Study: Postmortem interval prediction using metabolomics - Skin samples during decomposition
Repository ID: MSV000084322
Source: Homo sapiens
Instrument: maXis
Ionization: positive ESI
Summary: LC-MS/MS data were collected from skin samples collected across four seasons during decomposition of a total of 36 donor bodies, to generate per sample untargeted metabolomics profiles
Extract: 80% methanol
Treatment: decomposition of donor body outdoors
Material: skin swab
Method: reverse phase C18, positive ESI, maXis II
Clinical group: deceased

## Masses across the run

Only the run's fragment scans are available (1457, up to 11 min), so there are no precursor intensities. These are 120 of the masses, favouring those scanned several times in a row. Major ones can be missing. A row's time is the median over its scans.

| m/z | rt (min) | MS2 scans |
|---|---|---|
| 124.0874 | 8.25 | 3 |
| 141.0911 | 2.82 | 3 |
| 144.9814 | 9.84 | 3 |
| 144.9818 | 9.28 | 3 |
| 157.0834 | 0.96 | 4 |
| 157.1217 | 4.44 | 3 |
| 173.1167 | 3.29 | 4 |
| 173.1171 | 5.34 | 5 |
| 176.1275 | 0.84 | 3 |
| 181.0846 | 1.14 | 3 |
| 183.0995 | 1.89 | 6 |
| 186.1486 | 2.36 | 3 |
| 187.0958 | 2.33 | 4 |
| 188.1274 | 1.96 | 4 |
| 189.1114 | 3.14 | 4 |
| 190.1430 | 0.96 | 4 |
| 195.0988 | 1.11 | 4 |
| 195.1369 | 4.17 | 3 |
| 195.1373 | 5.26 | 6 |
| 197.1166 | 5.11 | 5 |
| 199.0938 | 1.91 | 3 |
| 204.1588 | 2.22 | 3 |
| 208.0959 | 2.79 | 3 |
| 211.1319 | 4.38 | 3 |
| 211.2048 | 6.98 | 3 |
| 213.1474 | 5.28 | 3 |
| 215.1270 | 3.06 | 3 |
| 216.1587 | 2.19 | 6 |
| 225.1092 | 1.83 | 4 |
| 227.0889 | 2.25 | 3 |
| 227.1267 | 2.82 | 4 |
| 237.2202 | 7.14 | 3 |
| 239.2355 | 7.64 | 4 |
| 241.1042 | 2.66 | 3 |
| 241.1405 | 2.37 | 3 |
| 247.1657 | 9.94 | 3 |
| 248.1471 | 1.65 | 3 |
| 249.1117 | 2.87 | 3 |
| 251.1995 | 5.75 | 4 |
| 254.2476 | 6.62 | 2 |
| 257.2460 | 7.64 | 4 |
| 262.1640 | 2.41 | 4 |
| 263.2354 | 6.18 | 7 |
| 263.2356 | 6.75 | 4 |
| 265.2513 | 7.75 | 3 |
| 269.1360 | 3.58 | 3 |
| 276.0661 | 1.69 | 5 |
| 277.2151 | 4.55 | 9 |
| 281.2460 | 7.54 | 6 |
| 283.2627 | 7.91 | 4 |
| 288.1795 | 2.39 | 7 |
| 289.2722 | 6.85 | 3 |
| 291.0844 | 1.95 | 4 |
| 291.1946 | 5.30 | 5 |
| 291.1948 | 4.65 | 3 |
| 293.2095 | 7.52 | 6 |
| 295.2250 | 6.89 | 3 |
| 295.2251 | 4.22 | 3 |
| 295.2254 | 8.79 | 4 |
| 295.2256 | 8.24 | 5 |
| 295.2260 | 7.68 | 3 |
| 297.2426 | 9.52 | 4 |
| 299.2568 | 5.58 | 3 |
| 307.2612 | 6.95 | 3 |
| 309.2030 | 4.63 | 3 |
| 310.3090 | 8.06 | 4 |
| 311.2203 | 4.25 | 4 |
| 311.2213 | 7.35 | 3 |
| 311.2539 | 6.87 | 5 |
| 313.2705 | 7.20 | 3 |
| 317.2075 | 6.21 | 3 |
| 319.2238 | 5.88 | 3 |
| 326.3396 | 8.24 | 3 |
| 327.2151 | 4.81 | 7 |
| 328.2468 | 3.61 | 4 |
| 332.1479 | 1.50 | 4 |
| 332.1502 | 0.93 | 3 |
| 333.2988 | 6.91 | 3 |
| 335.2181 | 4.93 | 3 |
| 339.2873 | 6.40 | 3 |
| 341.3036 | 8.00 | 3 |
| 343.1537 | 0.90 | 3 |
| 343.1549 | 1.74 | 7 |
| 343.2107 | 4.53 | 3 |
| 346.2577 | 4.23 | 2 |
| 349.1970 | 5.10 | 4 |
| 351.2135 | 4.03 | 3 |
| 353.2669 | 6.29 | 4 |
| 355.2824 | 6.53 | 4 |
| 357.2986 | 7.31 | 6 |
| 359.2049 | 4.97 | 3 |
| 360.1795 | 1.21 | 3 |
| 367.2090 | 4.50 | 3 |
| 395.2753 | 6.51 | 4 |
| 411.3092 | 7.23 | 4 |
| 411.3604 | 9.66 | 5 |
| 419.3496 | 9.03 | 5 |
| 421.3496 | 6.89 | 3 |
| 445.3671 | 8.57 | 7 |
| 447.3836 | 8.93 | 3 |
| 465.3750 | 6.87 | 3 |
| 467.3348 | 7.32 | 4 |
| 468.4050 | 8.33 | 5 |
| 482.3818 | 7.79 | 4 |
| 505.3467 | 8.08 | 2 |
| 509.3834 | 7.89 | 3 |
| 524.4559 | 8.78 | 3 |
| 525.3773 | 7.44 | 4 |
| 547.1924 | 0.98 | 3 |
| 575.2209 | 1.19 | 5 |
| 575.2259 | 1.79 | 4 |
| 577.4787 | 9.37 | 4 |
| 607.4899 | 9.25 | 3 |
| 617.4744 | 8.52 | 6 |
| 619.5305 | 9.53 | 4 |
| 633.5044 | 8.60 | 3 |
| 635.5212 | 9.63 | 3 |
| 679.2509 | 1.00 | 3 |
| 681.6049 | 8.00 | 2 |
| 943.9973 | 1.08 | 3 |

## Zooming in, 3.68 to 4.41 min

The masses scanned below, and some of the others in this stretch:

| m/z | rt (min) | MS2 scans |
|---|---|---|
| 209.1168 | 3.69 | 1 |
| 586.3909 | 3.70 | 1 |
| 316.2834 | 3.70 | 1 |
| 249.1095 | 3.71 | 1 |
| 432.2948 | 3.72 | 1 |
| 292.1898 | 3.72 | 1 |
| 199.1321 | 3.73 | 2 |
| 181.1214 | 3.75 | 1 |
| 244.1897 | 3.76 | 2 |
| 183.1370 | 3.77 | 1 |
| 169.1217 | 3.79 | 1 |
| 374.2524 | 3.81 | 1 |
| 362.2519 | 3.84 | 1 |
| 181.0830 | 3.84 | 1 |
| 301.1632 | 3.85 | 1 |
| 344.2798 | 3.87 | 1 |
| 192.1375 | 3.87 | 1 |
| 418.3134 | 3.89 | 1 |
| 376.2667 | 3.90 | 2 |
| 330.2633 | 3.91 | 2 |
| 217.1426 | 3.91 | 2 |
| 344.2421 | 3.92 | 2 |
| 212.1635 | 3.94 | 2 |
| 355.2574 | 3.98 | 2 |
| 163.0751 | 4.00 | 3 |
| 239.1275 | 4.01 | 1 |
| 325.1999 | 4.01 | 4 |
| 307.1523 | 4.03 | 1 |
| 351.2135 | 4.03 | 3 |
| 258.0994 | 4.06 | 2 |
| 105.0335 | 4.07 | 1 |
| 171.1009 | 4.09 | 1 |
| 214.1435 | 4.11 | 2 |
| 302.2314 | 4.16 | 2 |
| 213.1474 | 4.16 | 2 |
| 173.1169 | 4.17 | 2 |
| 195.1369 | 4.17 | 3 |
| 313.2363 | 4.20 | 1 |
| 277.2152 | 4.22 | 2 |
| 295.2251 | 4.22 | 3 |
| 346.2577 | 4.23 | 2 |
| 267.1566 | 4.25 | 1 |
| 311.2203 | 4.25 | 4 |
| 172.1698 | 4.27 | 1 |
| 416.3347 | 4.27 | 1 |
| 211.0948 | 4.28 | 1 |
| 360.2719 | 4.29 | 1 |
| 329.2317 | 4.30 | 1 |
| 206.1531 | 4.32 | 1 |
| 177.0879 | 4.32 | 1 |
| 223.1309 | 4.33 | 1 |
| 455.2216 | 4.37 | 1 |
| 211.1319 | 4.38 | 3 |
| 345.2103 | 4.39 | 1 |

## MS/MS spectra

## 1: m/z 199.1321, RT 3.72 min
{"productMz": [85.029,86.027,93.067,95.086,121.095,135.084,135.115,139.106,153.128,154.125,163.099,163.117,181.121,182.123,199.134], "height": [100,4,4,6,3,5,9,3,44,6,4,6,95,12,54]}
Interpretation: Ion C11H19O3+, likely [M+H]+ of C11H18O3; structure open. (p = 0.91).
Ranked candidates for C11H18O3 [M+H]+: 4-(4-methylcyclohexyl)-4-oxobutanoic acid, CC1CCC(C(=O)CCC(=O)O)CC1 0.13; 2-hexyl-6-methyl-1,3-dioxin-4-one, CCCCCCC1OC(=O)C=C(C)O1 0.07; CCCCCC(=O)CC1CCC(=O)O1 (in silico) 0.03; none of these 0.77
Peak assignments: m/z 85.029 C4H5O2+ (C7H14O lost); m/z 95.086 C7H11+ (C4H8O3 lost); m/z 135.115 C10H15+ (CH2O2 + H2O lost); m/z 153.128 C10H17O+ (CH2O2 lost); m/z 181.121 C11H17O2+ (H2O lost); m/z 199.134 C11H19O3+ precursor

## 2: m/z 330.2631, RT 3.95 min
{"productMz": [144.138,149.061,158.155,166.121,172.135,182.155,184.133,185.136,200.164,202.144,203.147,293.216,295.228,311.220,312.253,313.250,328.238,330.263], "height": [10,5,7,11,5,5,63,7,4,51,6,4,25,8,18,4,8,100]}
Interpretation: Ion C18H36NO4+, likely [M+H]+ of C18H35NO4; structure open. (p = 0.83).
Peak assignments: m/z 144.138 C8H18NO+ (C10H18O3 lost); m/z 149.061 C9H9O2+; m/z 158.155 C9H20NO+ (C9H16O3 lost); m/z 166.121 C10H16NO+; m/z 172.135 C9H18NO2+ (C9H18O2 lost); m/z 182.155 C11H20NO+ (C7H16O3 lost); m/z 184.133 C10H18NO2+ (C8H18O2 lost); m/z 200.164 C11H22NO2+ (C7H14O2 lost); m/z 202.144 C10H20NO3+ (C8H16O lost); m/z 295.228 C18H31O3+ (H2O + NH3 lost); m/z 312.253 C18H34NO3+ (H2O lost); m/z 330.263 C18H36NO4+ precursor

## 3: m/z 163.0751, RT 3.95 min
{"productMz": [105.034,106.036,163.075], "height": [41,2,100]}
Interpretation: Ion C10H11O2+, likely [M+H]+ of C10H10O2; structure open. (p = 0.75).
Ranked candidates for C10H10O2 [M+H]+: Allyl benzoate, C=CCOC(=O)c1ccccc1 0.25; Benzoylacetone, CC(=O)CC(=O)c1ccccc1 0.11; cyclopropyl benzoate, O=C(OC1CC1)c1ccccc1 0.05; none of these 0.59
Peak assignments: m/z 105.034 C7H5O+ (C3H6O lost); m/z 163.075 C10H11O2+ precursor

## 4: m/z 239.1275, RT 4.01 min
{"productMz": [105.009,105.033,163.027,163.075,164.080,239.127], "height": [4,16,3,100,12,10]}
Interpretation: Ion C13H19O4+, likely [M+H]+ of C13H18O4; structure open. This scan alone may not settle the call. (p = 0.93).
Ranked candidates for C13H18O4 [M+H]+: 1-(2-hydroxypropoxy)propan-2-yl benzoate, CC(O)COCC(C)OC(=O)c1ccccc1 0.17; 1-(1-hydroxypropan-2-yloxy)propan-2-yl benzoate, CC(CO)OCC(C)OC(=O)c1ccccc1 0.08; 2-(2-hydroxypropoxy)propyl benzoate, CC(O)COC(C)COC(=O)c1ccccc1 0.08; 3-(3-hydroxypropoxy)propyl benzoate, O=C(OCCCOCCCO)c1ccccc1 0.05; 2-(1-hydroxypropan-2-yloxy)propyl benzoate, CC(CO)OC(C)COC(=O)c1ccccc1 0.04; none of these 0.58
Peak assignments: m/z 105.033 C7H5O+ (C6H14O3 lost); m/z 163.075 C10H11O2+ (C3H8O2 lost); m/z 239.127 C13H19O4+ precursor

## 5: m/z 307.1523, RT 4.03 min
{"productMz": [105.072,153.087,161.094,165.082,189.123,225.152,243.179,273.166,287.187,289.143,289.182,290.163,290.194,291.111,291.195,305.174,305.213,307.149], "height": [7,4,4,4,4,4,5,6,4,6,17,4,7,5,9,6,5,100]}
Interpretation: Mass differences fit H2O to 289.143, H2S to 273.166, C6H10O4 to 161.094.

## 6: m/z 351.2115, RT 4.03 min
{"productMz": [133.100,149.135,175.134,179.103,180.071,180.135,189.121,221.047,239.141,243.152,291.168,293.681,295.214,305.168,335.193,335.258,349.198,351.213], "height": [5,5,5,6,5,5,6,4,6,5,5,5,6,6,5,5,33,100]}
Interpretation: Tentative composition C20H31O5+. This scan alone may not settle the call.

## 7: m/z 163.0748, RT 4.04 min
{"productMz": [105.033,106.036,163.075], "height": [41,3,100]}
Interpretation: Ion formula C10H11O2+; adduct and structure open. (p = 1.00).
Ranked candidates: Allyl benzoate, C=CCOC(=O)c1ccccc1 as [M+H]+ 0.38; Benzoylacetone, CC(=O)CC(=O)c1ccccc1 as [M+H]+ 0.11; 3-hydroxypropyl benzoate, O=C(OCCCO)c1ccccc1 as [M+H-H2O]+ 0.06; none of these 0.45
Peak assignments: m/z 105.033 C7H5O+ (C3H6O lost); m/z 163.075 C10H11O2+ precursor

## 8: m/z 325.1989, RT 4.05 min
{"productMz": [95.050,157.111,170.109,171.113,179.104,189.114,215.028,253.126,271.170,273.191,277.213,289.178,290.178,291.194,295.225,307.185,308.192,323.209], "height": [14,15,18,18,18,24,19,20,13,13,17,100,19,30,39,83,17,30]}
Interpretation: Tentative composition C18H29O5+. This scan alone may not settle the call.

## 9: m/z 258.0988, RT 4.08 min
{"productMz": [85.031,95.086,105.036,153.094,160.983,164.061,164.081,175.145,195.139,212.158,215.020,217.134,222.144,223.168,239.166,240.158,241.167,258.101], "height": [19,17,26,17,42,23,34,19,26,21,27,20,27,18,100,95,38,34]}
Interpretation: Fragments with one fitting formula: 95.086 C7H11+.

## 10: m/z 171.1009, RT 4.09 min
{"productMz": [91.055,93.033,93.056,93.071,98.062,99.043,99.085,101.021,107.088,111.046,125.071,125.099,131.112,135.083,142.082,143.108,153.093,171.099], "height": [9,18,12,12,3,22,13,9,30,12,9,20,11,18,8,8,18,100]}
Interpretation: Mass differences fit CO to 143.108, C6H6 to 93.056. Fragments with one fitting formula: 93.071 C7H9+.

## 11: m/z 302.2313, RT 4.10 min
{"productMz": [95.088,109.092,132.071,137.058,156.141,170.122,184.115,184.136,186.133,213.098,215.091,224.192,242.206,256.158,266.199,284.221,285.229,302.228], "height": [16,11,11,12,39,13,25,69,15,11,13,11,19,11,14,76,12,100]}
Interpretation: Mass differences fit H2O to 284.221.

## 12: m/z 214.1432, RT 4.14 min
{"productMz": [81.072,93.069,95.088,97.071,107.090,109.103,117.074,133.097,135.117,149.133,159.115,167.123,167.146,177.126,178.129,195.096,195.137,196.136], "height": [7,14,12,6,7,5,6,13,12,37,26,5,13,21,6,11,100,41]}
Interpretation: Tentative composition C11H20NO3+. Some main peaks are unassigned, so the spectrum may be mixed.

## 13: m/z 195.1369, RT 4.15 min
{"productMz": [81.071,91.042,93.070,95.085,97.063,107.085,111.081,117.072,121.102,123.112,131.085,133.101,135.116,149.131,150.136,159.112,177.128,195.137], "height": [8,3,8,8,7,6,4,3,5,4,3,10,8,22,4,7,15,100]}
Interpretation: Ion formula C12H19O2+; adduct and structure open. (p = 1.00).
Peak assignments: m/z 81.071 C6H9+ (C6H10O2 lost); m/z 93.070 C7H9+ (C5H10O2 lost); m/z 95.085 C7H11+ (C5H8O2 lost); m/z 97.063 C6H9O+ (C6H10O lost); m/z 107.085 C8H11+ (C4H8O2 lost); m/z 111.081 C7H11O+ (C5H8O lost); m/z 121.102 C9H13+ (C3H6O2 lost); m/z 131.085 C10H11+; m/z 133.101 C10H13+ (C2H6O2 lost); m/z 135.116 C10H15+ (C2H4O2 lost); m/z 149.131 C11H17+ (CH2O2 lost); m/z 177.128 C12H17O+ (H2O lost); m/z 195.137 C12H19O2+ precursor

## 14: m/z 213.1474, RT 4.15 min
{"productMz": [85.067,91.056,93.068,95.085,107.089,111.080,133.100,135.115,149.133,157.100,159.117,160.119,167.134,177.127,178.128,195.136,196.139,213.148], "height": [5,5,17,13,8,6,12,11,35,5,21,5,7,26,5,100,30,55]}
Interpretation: Ion C12H21O3+, likely [M+H]+ of C12H20O3; structure open.

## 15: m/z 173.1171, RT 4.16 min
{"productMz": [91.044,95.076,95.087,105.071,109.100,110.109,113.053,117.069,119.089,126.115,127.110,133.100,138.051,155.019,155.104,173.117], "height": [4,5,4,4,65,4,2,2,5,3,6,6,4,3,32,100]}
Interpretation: Ion C9H17O3+, likely [M+H]+ of C9H16O3; structure open. This scan alone may not settle the call. (p = 0.88).
Peak assignments: m/z 95.087 C7H11+ (C2H6O3 lost); m/z 105.071 C8H9+; m/z 109.100 C8H13+ (CH2O2 + H2O lost); m/z 173.117 C9H17O3+ precursor

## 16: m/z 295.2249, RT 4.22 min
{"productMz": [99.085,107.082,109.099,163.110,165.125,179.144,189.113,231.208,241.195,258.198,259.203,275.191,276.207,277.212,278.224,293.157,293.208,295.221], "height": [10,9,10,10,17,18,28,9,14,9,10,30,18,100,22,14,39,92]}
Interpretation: Ranked ion formulas (unconfirmed): C16H32NaO3+ 0.10. Mass differences fit 3 H2O to 241.195.

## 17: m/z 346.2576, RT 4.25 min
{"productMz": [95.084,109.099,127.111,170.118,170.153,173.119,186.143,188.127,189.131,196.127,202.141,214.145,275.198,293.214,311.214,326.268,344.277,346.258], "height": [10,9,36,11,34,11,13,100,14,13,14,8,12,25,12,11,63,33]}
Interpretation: Tentative composition C18H36NO5+. This scan alone may not settle the call. (p = 0.77).
Peak assignments: m/z 95.084 C7H11+; m/z 127.111 C8H15O+; m/z 170.118 C9H16NO2+ (C9H20O3 lost); m/z 170.153 C10H20NO+ (C8H16O4 lost); m/z 188.127 C9H18NO3+ (C9H18O2 lost); m/z 214.145 C11H20NO3+ (C7H16O2 lost); m/z 275.198 C18H27O2+; m/z 293.214 C18H29O3+ (2 H2O + NH3 lost); m/z 346.258 C18H36NO5+ precursor

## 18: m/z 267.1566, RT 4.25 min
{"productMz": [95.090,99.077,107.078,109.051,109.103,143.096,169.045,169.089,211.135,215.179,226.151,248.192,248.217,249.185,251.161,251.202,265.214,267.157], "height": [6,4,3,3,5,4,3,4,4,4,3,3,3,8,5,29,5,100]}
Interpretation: Tentative composition C15H23O4+. This scan alone may not settle the call.

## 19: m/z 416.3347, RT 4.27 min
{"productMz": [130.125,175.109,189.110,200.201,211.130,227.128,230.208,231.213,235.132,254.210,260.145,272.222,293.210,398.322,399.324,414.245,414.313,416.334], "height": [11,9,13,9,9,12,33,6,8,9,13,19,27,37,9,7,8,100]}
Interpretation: Tentative composition C23H46NO5+. This scan alone may not settle the call.

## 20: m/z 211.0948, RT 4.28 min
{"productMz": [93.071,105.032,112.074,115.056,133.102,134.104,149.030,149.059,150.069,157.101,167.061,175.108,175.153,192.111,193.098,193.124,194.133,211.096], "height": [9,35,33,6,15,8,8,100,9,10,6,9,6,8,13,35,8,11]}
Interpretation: Ion C11H15O4+, likely [M+H]+ of C11H14O4; structure open. This scan alone may not settle the call. (p = 0.73).
Ranked candidates for C11H14O4 [M+H]+: 2-(2-Hydroxyethoxy)ethyl benzoate, O=C(OCCOCCO)c1ccccc1 0.32; 2-(methoxymethoxy)ethyl benzoate, COCOCCOC(=O)c1ccccc1 0.05; none of these 0.63
Peak assignments: m/z 93.071 C7H9+ (C4H6O4 lost); m/z 105.032 C7H5O+ (C4H10O3 lost); m/z 115.056 C9H7+; m/z 133.102 C10H13+ (CH2O4 lost); m/z 149.059 C9H9O2+ (C2H6O2 lost); m/z 211.096 C11H15O4+ precursor

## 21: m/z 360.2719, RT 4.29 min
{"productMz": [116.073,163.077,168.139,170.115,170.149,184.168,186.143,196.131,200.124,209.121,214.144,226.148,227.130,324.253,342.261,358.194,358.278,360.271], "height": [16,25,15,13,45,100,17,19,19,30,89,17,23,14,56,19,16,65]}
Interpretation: Tentative composition C19H38NO5+. This scan alone may not settle the call. (p = 0.80).
Peak assignments: m/z 168.139 C10H18NO+ (C9H20O4 lost); m/z 184.168 C11H22NO+ (C8H16O4 lost); m/z 214.144 C11H20NO3+ (C8H18O2 lost); m/z 324.253 C19H34NO3+ (2 H2O lost); m/z 342.261 C19H36NO4+ (H2O lost); m/z 360.271 C19H38NO5+ precursor

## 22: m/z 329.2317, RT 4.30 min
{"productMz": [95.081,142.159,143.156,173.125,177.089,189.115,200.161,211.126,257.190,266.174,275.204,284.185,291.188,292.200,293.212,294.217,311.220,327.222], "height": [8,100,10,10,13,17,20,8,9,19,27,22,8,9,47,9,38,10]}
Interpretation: Tentative composition C18H33O5+.

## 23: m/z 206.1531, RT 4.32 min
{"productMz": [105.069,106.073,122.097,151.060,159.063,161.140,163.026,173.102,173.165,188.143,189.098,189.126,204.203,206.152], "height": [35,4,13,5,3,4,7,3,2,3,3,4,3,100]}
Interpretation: Ion C13H20NO+, likely [M+H]+ of C13H19NO; structure open. (p = 0.96).
Ranked candidates for C13H19NO [M+H]+: N-(2-phenylethyl)pentanamide, CCCCC(=O)NCCc1ccccc1 0.43; 3-methyl-n-(2-phenylethyl)butanamide, CC(C)CC(=O)NCCc1ccccc1 0.19; none of these 0.38
Peak assignments: m/z 105.069 C8H9+ (C5H11NO lost); m/z 122.097 C8H12N+ (C5H8O lost); m/z 188.143 C13H18N+ (H2O lost); m/z 189.126 C13H17O+ (NH3 lost); m/z 206.152 C13H20NO+ precursor

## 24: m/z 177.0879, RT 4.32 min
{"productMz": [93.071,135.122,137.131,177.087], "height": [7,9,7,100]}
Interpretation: Tentative composition C9H14NaO2+. This scan alone may not settle the call.

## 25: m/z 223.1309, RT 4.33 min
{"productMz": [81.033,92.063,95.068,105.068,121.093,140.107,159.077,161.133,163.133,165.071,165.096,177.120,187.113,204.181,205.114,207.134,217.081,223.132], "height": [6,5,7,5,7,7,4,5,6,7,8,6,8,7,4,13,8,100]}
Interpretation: Tentative composition C13H19O3+. This scan alone may not settle the call.

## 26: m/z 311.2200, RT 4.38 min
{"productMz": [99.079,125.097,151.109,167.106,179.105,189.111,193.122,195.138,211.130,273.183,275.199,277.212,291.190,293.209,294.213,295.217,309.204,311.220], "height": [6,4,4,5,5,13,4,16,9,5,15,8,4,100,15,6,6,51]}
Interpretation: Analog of FA 18:3;O; mass difference +15.9949, +O. Ion C18H31O4+, neutral C18H30O4. The formula is firmer than the structure.
Peak assignments: m/z 99.079 C6H11O+; m/z 125.097 C8H13O+ (C10H18O3 lost); m/z 167.106 C10H15O2+ (C8H16O2 lost); m/z 179.105 C11H15O2+ (C7H16O2 lost); m/z 193.122 C12H17O2+ (C6H14O2 lost); m/z 195.138 C12H19O2+ (C6H12O2 lost); m/z 275.199 C18H27O2+ (2 H2O lost); m/z 293.209 C18H29O3+ (H2O lost); m/z 311.220 C18H31O4+ precursor

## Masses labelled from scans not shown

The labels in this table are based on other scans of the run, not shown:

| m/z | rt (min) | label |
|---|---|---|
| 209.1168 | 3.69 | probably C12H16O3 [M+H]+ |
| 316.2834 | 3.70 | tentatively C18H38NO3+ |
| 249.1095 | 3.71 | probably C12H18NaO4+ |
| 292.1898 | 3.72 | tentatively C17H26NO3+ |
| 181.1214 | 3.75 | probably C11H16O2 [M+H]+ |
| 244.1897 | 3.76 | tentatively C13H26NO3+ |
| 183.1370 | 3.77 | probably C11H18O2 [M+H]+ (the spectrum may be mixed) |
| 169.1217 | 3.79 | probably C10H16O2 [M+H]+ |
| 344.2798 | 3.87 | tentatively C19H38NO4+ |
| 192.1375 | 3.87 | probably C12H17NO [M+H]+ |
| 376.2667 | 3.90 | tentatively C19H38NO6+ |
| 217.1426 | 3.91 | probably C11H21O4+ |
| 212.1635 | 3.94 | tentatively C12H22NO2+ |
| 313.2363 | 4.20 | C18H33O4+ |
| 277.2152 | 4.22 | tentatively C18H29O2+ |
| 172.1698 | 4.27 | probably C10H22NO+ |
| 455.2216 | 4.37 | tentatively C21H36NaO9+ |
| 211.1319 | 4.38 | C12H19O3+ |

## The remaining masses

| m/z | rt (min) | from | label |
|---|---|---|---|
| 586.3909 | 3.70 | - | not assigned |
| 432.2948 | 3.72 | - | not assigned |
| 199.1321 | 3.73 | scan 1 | probably C11H18O3 [M+H]+ |
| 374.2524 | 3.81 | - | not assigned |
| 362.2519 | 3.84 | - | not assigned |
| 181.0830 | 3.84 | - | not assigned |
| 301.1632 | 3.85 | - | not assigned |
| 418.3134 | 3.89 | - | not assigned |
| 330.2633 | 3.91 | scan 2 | probably C18H35NO4 [M+H]+ |
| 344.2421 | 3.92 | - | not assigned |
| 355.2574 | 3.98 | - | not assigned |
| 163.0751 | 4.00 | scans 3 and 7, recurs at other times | probably C10H10O2 [M+H]+ (perhaps background, or a peak's tail) |
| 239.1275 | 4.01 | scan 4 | probably C13H18O4 [M+H]+ |
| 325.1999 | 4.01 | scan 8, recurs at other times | tentatively C18H29O5+ (perhaps background, or a peak's tail) |
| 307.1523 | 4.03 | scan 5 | not assigned |
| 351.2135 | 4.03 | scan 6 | tentatively C20H31O5+ |
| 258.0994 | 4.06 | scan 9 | not assigned |
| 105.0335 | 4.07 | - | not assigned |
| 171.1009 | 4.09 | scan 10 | not assigned |
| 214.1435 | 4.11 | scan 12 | tentatively C11H20NO3+ (the spectrum may be mixed) |
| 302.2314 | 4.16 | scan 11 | not assigned |
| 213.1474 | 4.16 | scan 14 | probably C12H20O3 [M+H]+ |
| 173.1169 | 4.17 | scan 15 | probably C9H16O3 [M+H]+ |
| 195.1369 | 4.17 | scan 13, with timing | probably [M+H-H2O]+ of the molecule that gives 213.1474 (C12H20O3) |
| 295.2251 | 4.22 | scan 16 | not assigned |
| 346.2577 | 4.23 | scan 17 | tentatively C18H36NO5+ |
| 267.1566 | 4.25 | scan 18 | tentatively C15H23O4+ |
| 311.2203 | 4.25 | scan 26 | C18H31O4+ |
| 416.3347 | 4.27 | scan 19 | tentatively C23H46NO5+ |
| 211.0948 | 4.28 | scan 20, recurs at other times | probably C11H14O4 [M+H]+ (perhaps background, or a peak's tail) |
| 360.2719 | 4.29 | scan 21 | tentatively C19H38NO5+ |
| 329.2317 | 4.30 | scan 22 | tentatively C18H33O5+ |
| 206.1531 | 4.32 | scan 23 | probably C13H19NO [M+H]+ |
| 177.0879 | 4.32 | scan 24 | tentatively C9H14NaO2+ |
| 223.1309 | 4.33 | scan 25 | tentatively C13H19O3+ |
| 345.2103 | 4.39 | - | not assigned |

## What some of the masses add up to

- At 4.16 min, 2 masses probably come from one molecule, C12H20O3: 213.1474 [M+H]+ and 195.1369 [M+H-H2O]+.